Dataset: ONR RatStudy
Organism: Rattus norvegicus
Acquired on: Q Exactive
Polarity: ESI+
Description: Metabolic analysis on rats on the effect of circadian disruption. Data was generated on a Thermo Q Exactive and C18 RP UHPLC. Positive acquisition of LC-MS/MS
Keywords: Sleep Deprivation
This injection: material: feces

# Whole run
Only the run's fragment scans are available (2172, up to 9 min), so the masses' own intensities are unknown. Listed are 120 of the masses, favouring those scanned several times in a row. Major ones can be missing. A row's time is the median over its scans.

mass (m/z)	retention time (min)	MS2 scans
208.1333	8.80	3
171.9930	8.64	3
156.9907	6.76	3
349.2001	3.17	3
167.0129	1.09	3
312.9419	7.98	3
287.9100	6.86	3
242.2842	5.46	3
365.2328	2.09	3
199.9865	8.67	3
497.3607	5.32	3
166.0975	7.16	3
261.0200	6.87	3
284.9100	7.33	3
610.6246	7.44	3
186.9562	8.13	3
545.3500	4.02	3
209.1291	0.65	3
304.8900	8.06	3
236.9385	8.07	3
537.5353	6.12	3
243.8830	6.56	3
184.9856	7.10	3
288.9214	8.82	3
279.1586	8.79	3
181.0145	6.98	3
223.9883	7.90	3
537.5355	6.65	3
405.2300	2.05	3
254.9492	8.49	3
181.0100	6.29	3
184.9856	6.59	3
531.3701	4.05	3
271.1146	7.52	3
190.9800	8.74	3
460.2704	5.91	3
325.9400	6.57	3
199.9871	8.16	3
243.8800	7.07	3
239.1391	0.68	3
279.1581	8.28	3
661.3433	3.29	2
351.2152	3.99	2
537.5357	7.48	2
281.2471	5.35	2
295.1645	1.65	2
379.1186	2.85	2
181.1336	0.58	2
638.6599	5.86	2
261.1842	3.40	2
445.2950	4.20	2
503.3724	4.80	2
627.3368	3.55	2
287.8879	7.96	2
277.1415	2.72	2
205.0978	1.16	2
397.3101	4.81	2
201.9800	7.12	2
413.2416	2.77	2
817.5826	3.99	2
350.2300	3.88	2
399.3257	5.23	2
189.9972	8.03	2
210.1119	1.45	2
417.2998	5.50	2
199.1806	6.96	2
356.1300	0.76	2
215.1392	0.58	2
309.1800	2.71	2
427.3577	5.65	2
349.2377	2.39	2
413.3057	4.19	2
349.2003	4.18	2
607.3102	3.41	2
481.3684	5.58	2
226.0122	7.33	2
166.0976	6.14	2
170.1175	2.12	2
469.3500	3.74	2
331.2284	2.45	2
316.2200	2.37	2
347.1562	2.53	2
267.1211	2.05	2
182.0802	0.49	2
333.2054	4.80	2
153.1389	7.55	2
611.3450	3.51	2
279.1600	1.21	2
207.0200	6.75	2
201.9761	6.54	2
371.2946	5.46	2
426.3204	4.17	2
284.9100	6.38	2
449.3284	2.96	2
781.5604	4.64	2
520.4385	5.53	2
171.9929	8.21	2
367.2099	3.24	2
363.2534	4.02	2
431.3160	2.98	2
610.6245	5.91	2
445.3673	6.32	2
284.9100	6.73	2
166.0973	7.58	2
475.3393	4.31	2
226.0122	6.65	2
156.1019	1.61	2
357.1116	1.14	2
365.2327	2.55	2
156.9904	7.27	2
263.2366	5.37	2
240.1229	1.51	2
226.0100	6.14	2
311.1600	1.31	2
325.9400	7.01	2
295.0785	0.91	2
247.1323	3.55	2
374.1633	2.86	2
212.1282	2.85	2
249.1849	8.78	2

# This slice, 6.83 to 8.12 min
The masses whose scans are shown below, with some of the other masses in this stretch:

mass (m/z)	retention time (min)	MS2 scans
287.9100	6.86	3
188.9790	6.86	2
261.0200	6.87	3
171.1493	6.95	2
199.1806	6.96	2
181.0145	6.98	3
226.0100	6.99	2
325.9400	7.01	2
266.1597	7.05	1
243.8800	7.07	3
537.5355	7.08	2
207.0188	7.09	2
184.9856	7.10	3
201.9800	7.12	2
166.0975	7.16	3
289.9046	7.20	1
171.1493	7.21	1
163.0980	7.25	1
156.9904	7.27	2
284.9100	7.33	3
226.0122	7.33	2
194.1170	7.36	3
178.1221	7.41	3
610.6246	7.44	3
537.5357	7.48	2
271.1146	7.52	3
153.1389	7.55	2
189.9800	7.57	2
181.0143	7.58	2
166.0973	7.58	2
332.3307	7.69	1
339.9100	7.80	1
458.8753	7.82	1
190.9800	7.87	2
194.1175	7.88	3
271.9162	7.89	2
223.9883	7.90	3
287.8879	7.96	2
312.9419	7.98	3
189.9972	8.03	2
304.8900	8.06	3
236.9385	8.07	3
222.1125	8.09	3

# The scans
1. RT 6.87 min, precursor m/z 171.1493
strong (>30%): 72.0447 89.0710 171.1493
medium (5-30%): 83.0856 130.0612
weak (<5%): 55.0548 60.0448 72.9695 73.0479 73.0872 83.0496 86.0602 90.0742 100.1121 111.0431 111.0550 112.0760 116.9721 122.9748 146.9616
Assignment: Ion C9H19N2O+, likely [M+H]+ of C9H18N2O; structure open.
Peak formulas, by exact mass:
- 55.0548 = C4H7+ (C5H12N2O lost)
- 72.0447 = C3H6NO+ (C6H13N lost)
- 83.0856 = C6H11+ (C3H8N2O lost)
- 89.0710 = C3H9N2O+ (C6H10 lost)
- 171.1493 = C9H19N2O+ precursor
Structure candidates for C9H18N2O [M+H]+, most likely first:
- 3-Cyclohexyl-1,1-dimethylurea, CN(C)C(=O)NC1CCCCC1: 10%
- something else: 90%

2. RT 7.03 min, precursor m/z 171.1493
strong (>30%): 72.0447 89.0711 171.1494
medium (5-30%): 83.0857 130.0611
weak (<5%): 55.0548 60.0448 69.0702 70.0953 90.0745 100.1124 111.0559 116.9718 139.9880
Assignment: Ion C9H19N2O+, likely [M+H]+ of C9H18N2O; structure open.
Peak formulas, by exact mass:
- 72.0447 = C3H6NO+ (C6H13N lost)
- 83.0857 = C6H11+ (C3H8N2O lost)
- 89.0711 = C3H9N2O+ (C6H10 lost)
- 171.1494 = C9H19N2O+ precursor
Structure candidates for C9H18N2O [M+H]+, most likely first:
- 3-Cyclohexyl-1,1-dimethylurea, CN(C)C(=O)NC1CCCCC1: 10%
- something else: 90%

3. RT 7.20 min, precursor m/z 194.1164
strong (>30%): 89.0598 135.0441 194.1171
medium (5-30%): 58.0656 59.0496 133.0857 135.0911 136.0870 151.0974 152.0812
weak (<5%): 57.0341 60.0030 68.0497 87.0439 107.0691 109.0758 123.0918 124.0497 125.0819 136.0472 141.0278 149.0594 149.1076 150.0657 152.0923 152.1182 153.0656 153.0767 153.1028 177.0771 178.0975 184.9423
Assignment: Ion formula C11H16NO2+; adduct and structure open.
Peak formulas, by exact mass:
- 58.0656 = C3H8N+ (C8H8O2 lost)
- 59.0496 = C3H7O+ (C8H9NO lost)
- 87.0439 = C4H7O2+ (C7H9N lost)
- 135.0441 = C8H7O2+ (C3H9N lost)
- 149.0594 = C9H9O2+ (C2H7N lost)
- 194.1171 = C11H16NO2+ precursor
Structure candidates for C11H16NO2 [M]+, most likely first:
- (4-carboxyphenyl)methyl-trimethylazanium, C[N+](C)(C)Cc1ccc(C(=O)O)cc1: 41%
- something else: 59%

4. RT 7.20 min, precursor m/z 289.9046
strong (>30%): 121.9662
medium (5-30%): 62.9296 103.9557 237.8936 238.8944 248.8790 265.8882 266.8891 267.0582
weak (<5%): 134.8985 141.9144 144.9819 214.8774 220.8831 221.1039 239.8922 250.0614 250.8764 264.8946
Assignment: Reads as inorganic or metal-containing ion.

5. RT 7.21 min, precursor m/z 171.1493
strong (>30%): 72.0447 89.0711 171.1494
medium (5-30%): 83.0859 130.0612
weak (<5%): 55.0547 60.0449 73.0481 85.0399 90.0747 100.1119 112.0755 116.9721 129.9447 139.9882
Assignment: Ion C9H19N2O+, likely [M+H]+ of C9H18N2O; structure open.
Peak formulas, by exact mass:
- 55.0547 = C4H7+ (C5H12N2O lost)
- 72.0447 = C3H6NO+ (C6H13N lost)
- 83.0859 = C6H11+ (C3H8N2O lost)
- 89.0711 = C3H9N2O+ (C6H10 lost)
- 171.1494 = C9H19N2O+ precursor
Structure candidates for C9H18N2O [M+H]+, most likely first:
- 3-Cyclohexyl-1,1-dimethylurea, CN(C)C(=O)NC1CCCCC1: 10%
- something else: 90%

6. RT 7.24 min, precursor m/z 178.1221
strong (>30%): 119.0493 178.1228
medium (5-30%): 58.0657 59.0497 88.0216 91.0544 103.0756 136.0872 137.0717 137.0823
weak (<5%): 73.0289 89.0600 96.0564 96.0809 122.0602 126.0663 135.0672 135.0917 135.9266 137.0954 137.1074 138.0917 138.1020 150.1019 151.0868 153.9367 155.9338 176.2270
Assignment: Ion formula C11H16NO+; adduct and structure open.
Peak formulas, by exact mass:
- 58.0657 = C3H8N+ (C8H8O lost)
- 59.0497 = C3H7O+ (C8H9N lost)
- 91.0544 = C7H7+ (C4H9NO lost)
- 96.0809 = C6H10N+ (C5H6O lost)
- 119.0493 = C8H7O+ (C3H9N lost)
- 122.0602 = C7H8NO+ (C4H8 lost)
- 136.0872 = C9H12O+•
- 137.0823 = C8H11NO+•
- 138.0917 = C8H12NO+ (C3H4 lost)
- 178.1228 = C11H16NO+ precursor
Structure candidates for C11H16NO [M]+, most likely first:
- (2-formylphenyl)methyl-trimethylazanium, C[N+](C)(C)Cc1ccccc1C=O: 18%
- (3-formylphenyl)methyl-trimethylazanium, C[N+](C)(C)Cc1cccc(C=O)c1: 10%
- trimethyl(phenacyl)azanium, C[N+](C)(C)CC(=O)c1ccccc1: 8%
- (4-formylphenyl)methyl-trimethylazanium, C[N+](C)(C)Cc1ccc(C=O)cc1: 5%
- something else: 59%

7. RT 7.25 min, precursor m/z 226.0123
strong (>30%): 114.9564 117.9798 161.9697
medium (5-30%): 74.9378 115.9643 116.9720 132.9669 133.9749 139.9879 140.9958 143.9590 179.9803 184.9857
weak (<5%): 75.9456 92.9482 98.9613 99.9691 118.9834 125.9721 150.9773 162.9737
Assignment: Reads as inorganic or metal-containing ion.

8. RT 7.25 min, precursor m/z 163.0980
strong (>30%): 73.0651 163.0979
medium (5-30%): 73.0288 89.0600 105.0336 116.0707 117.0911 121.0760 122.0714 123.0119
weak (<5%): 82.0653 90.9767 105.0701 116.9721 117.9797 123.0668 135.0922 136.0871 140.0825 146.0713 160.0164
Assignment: Low-mass fragments fit 105.0701 C8H9+, 89.0600 C4H9O2+, 73.0288 C3H5O2+.

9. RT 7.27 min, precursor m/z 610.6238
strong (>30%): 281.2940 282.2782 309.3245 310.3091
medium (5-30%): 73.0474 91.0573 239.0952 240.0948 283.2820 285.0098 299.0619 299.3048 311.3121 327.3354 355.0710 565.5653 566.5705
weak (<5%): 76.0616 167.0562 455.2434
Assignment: Ion formula C38H80N3O2+; adduct and structure open. Another ion of the same compound would help confirm this.
Peak formulas, by exact mass:
- 281.2940 = C18H37N2+
- 282.2782 = C18H36NO+
- 299.3048 = C18H39N2O+
- 309.3245 = C20H41N2+
- 310.3091 = C20H40NO+
- 327.3354 = C20H43N2O+
- 565.5653 = C36H73N2O2+ (C2H7N lost)

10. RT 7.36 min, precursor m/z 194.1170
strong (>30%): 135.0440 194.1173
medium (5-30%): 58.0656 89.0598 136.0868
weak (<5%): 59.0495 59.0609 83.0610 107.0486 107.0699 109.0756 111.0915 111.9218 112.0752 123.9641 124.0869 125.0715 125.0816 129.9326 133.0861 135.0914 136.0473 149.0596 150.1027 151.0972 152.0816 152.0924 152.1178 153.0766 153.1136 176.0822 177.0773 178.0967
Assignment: Ion formula C11H16NO2+; adduct and structure open.
Peak formulas, by exact mass:
- 58.0656 = C3H8N+ (C8H8O2 lost)
- 135.0440 = C8H7O2+ (C3H9N lost)
- 194.1173 = C11H16NO2+ precursor
Structure candidates for C11H16NO2 [M]+, most likely first:
- (4-carboxyphenyl)methyl-trimethylazanium, C[N+](C)(C)Cc1ccc(C(=O)O)cc1: 41%
- something else: 59%

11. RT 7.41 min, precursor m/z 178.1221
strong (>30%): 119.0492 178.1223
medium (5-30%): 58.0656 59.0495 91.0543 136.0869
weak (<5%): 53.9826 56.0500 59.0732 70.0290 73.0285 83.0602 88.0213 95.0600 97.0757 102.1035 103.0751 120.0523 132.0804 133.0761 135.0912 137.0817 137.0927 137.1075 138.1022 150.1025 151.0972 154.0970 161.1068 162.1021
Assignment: Ion formula C11H16NO+; adduct and structure open.
Peak formulas, by exact mass:
- 58.0656 = C3H8N+ (C8H8O lost)
- 59.0495 = C3H7O+ (C8H9N lost)
- 91.0543 = C7H7+ (C4H9NO lost)
- 119.0492 = C8H7O+ (C3H9N lost)
- 178.1223 = C11H16NO+ precursor
Structure candidates for C11H16NO [M]+, most likely first:
- (2-formylphenyl)methyl-trimethylazanium, C[N+](C)(C)Cc1ccccc1C=O: 8%
- (3-formylphenyl)methyl-trimethylazanium, C[N+](C)(C)Cc1cccc(C=O)c1: 5%
- something else: 87%

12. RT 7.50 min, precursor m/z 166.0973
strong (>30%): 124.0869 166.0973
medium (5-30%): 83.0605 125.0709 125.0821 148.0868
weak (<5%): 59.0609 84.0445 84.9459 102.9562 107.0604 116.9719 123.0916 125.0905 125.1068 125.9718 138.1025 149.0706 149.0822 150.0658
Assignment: Ion C8H12N3O+, likely [M+H]+ of C8H11N3O; structure open.
Peak formulas, by exact mass:
- 83.0605 = C4H7N2+ (C4H5NO lost)
- 124.0869 = C6H10N3+ (C2H2O lost)
- 125.0709 = C6H9N2O+ (C2H3N lost)
- 148.0868 = C8H10N3+ (H2O lost)
- 166.0973 = C8H12N3O+ precursor
Structure candidates for C8H11N3O [M+H]+, most likely first:
- N-(2,5-dimethylpyrimidin-4-yl)acetamide, CC(=O)Nc1nc(C)ncc1C (in silico): 9%
- CC(=O)Nc1cnc(C)nc1C (in silico): 4%
- CC(=O)Nc1nc(C)cnc1C (in silico): 4%
- something else: 83%

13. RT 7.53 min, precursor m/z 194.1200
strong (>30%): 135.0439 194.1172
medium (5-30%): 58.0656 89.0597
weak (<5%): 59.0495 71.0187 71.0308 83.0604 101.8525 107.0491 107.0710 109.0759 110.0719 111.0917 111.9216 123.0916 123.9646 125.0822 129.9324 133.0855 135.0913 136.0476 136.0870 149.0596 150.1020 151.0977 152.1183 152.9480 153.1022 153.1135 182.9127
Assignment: Ion C11H16NO2+, likely [M+H]+ of C11H15NO2; structure open.
Peak formulas, by exact mass:
- 58.0656 = C3H8N+ (C8H8O2 lost)
- 59.0495 = C3H7O+ (C8H9NO lost)
- 135.0439 = C8H7O2+ (C3H9N lost)
- 194.1172 = C11H16NO2+ precursor

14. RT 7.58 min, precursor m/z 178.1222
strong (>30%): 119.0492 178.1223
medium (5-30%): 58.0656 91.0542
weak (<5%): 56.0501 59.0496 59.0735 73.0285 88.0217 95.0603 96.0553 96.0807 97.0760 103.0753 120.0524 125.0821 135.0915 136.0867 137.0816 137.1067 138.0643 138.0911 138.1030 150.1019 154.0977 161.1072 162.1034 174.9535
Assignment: Ion formula C11H16NO+; adduct and structure open.
Peak formulas, by exact mass:
- 58.0656 = C3H8N+ (C8H8O lost)
- 59.0496 = C3H7O+ (C8H9N lost)
- 91.0542 = C7H7+ (C4H9NO lost)
- 119.0492 = C8H7O+ (C3H9N lost)
- 178.1223 = C11H16NO+ precursor
Structure candidates for C11H16NO [M]+, most likely first:
- (2-formylphenyl)methyl-trimethylazanium, C[N+](C)(C)Cc1ccccc1C=O: 8%
- (3-formylphenyl)methyl-trimethylazanium, C[N+](C)(C)Cc1cccc(C=O)c1: 5%
- something else: 87%

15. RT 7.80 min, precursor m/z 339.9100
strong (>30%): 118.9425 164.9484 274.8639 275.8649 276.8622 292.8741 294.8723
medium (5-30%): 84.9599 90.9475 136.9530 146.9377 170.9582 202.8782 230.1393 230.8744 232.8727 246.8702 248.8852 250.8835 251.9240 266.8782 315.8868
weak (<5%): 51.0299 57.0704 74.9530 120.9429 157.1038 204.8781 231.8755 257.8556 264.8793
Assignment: Reads as inorganic or metal-containing ion.

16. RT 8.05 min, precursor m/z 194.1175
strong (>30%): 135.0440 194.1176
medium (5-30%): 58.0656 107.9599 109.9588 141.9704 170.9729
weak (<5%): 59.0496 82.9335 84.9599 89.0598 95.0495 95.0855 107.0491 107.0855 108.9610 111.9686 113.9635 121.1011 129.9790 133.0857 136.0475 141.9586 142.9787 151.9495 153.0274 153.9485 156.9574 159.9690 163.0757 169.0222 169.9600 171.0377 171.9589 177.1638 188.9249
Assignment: Ion formula C11H16NO2+; adduct and structure open.
Peak formulas, by exact mass:
- 58.0656 = C3H8N+ (C8H8O2 lost)
- 135.0440 = C8H7O2+ (C3H9N lost)
- 194.1176 = C11H16NO2+ precursor
Structure candidates, most likely first:
- 4-[2-(methylamino)propyl]benzoic acid, CNC(C)Cc1ccc(C(=O)O)cc1 as [M+H]+: 6%
- 3,4-Methylenedioxy-N-methylamphetamine (MDMA), CNC(C)Cc1ccc2c(c1)OCO2 as [M+H]+: 6%
- (4-carboxyphenyl)methyl-trimethylazanium, C[N+](C)(C)Cc1ccc(C(=O)O)cc1 as [M]+: 5%
- something else: 83%

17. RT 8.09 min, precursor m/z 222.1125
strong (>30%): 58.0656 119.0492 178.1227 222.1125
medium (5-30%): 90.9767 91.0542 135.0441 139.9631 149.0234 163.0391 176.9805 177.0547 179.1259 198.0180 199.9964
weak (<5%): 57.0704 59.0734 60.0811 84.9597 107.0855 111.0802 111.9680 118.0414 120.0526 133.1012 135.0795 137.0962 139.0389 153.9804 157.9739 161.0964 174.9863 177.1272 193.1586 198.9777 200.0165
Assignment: Ion formula C12H16NO3+; adduct and structure open.
Peak formulas, by exact mass:
- 57.0704 = C4H9+ (C8H7NO3 lost)
- 58.0656 = C3H8N+ (C9H8O3 lost)
- 60.0811 = C3H10N+ (C9H6O3 lost)
- 91.0542 = C7H7+ (C5H9NO3 lost)
- 107.0855 = C8H11+ (C4H5NO3 lost)
- 111.0802 = C7H11O+ (C5H5NO2 lost)
- 119.0492 = C8H7O+ (C4H9NO2 lost)
- 135.0441 = C8H7O2+ (C4H9NO lost)
- 137.0962 = C9H13O+ (C3H3NO2 lost)
- 149.0234 = C8H5O3+ (C4H11N lost)
- 161.0964 = C11H13O+ (CH3NO2 lost)
- 163.0391 = C9H7O3+ (C3H9N lost)
- 177.0547 = C10H9O3+ (C2H7N lost)
- 178.1227 = C11H16NO+ (CO2 lost)
- 222.1125 = C12H16NO3+ precursor
Structure candidates for C12H16NO3 [M]+, most likely first:
- C[N+](C)(C)CC(=O)c1ccc(C(=O)O)cc1 (in silico): 10%
- C[N+](C)(C)C(C(=O)O)C(=O)c1ccccc1 (in silico): 10%
- something else: 80%

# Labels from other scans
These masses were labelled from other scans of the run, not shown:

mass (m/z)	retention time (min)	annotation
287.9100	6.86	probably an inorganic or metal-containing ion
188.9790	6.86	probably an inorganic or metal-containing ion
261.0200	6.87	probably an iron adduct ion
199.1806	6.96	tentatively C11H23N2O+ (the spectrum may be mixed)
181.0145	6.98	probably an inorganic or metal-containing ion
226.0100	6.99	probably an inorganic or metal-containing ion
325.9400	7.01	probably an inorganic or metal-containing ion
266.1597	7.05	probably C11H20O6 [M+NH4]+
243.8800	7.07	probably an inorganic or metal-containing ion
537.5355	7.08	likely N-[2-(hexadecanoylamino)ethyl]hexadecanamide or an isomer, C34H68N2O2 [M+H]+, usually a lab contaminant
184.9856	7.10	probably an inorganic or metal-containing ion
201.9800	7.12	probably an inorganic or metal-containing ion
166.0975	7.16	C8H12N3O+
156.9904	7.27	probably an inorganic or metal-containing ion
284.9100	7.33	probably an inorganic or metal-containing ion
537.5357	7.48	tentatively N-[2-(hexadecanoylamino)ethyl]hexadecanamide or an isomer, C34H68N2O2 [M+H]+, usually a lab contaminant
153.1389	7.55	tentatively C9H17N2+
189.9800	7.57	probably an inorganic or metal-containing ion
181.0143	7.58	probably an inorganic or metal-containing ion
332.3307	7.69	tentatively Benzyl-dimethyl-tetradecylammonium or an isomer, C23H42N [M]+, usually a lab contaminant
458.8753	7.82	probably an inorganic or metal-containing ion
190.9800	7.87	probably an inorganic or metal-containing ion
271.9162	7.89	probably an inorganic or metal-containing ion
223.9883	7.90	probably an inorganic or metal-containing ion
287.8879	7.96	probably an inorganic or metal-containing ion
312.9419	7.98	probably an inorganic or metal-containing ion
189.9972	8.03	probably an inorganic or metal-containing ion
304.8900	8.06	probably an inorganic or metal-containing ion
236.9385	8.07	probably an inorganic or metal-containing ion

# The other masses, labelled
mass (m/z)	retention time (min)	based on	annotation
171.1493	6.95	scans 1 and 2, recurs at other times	probably C9H18N2O [M+H]+ (perhaps background, or a peak's tail)
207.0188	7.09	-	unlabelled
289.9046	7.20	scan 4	probably an inorganic or metal-containing ion
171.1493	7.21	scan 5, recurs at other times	probably C9H18N2O [M+H]+ (perhaps background, or a peak's tail)
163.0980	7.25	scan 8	unlabelled
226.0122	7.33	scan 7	probably an inorganic or metal-containing ion
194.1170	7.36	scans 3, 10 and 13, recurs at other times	probably C11H15NO2 [M+H]+ (perhaps background, or a peak's tail)
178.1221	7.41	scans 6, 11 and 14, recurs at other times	C11H16NO+ (perhaps background, or a peak's tail)
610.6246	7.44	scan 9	probably C38H80N3O2+
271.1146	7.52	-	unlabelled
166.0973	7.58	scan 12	probably C8H11N3O [M+H]+
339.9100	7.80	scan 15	probably an inorganic or metal-containing ion
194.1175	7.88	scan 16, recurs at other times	C11H16NO2+ (perhaps background, or a peak's tail)
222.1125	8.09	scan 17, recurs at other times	C12H16NO3+ (perhaps background, or a peak's tail)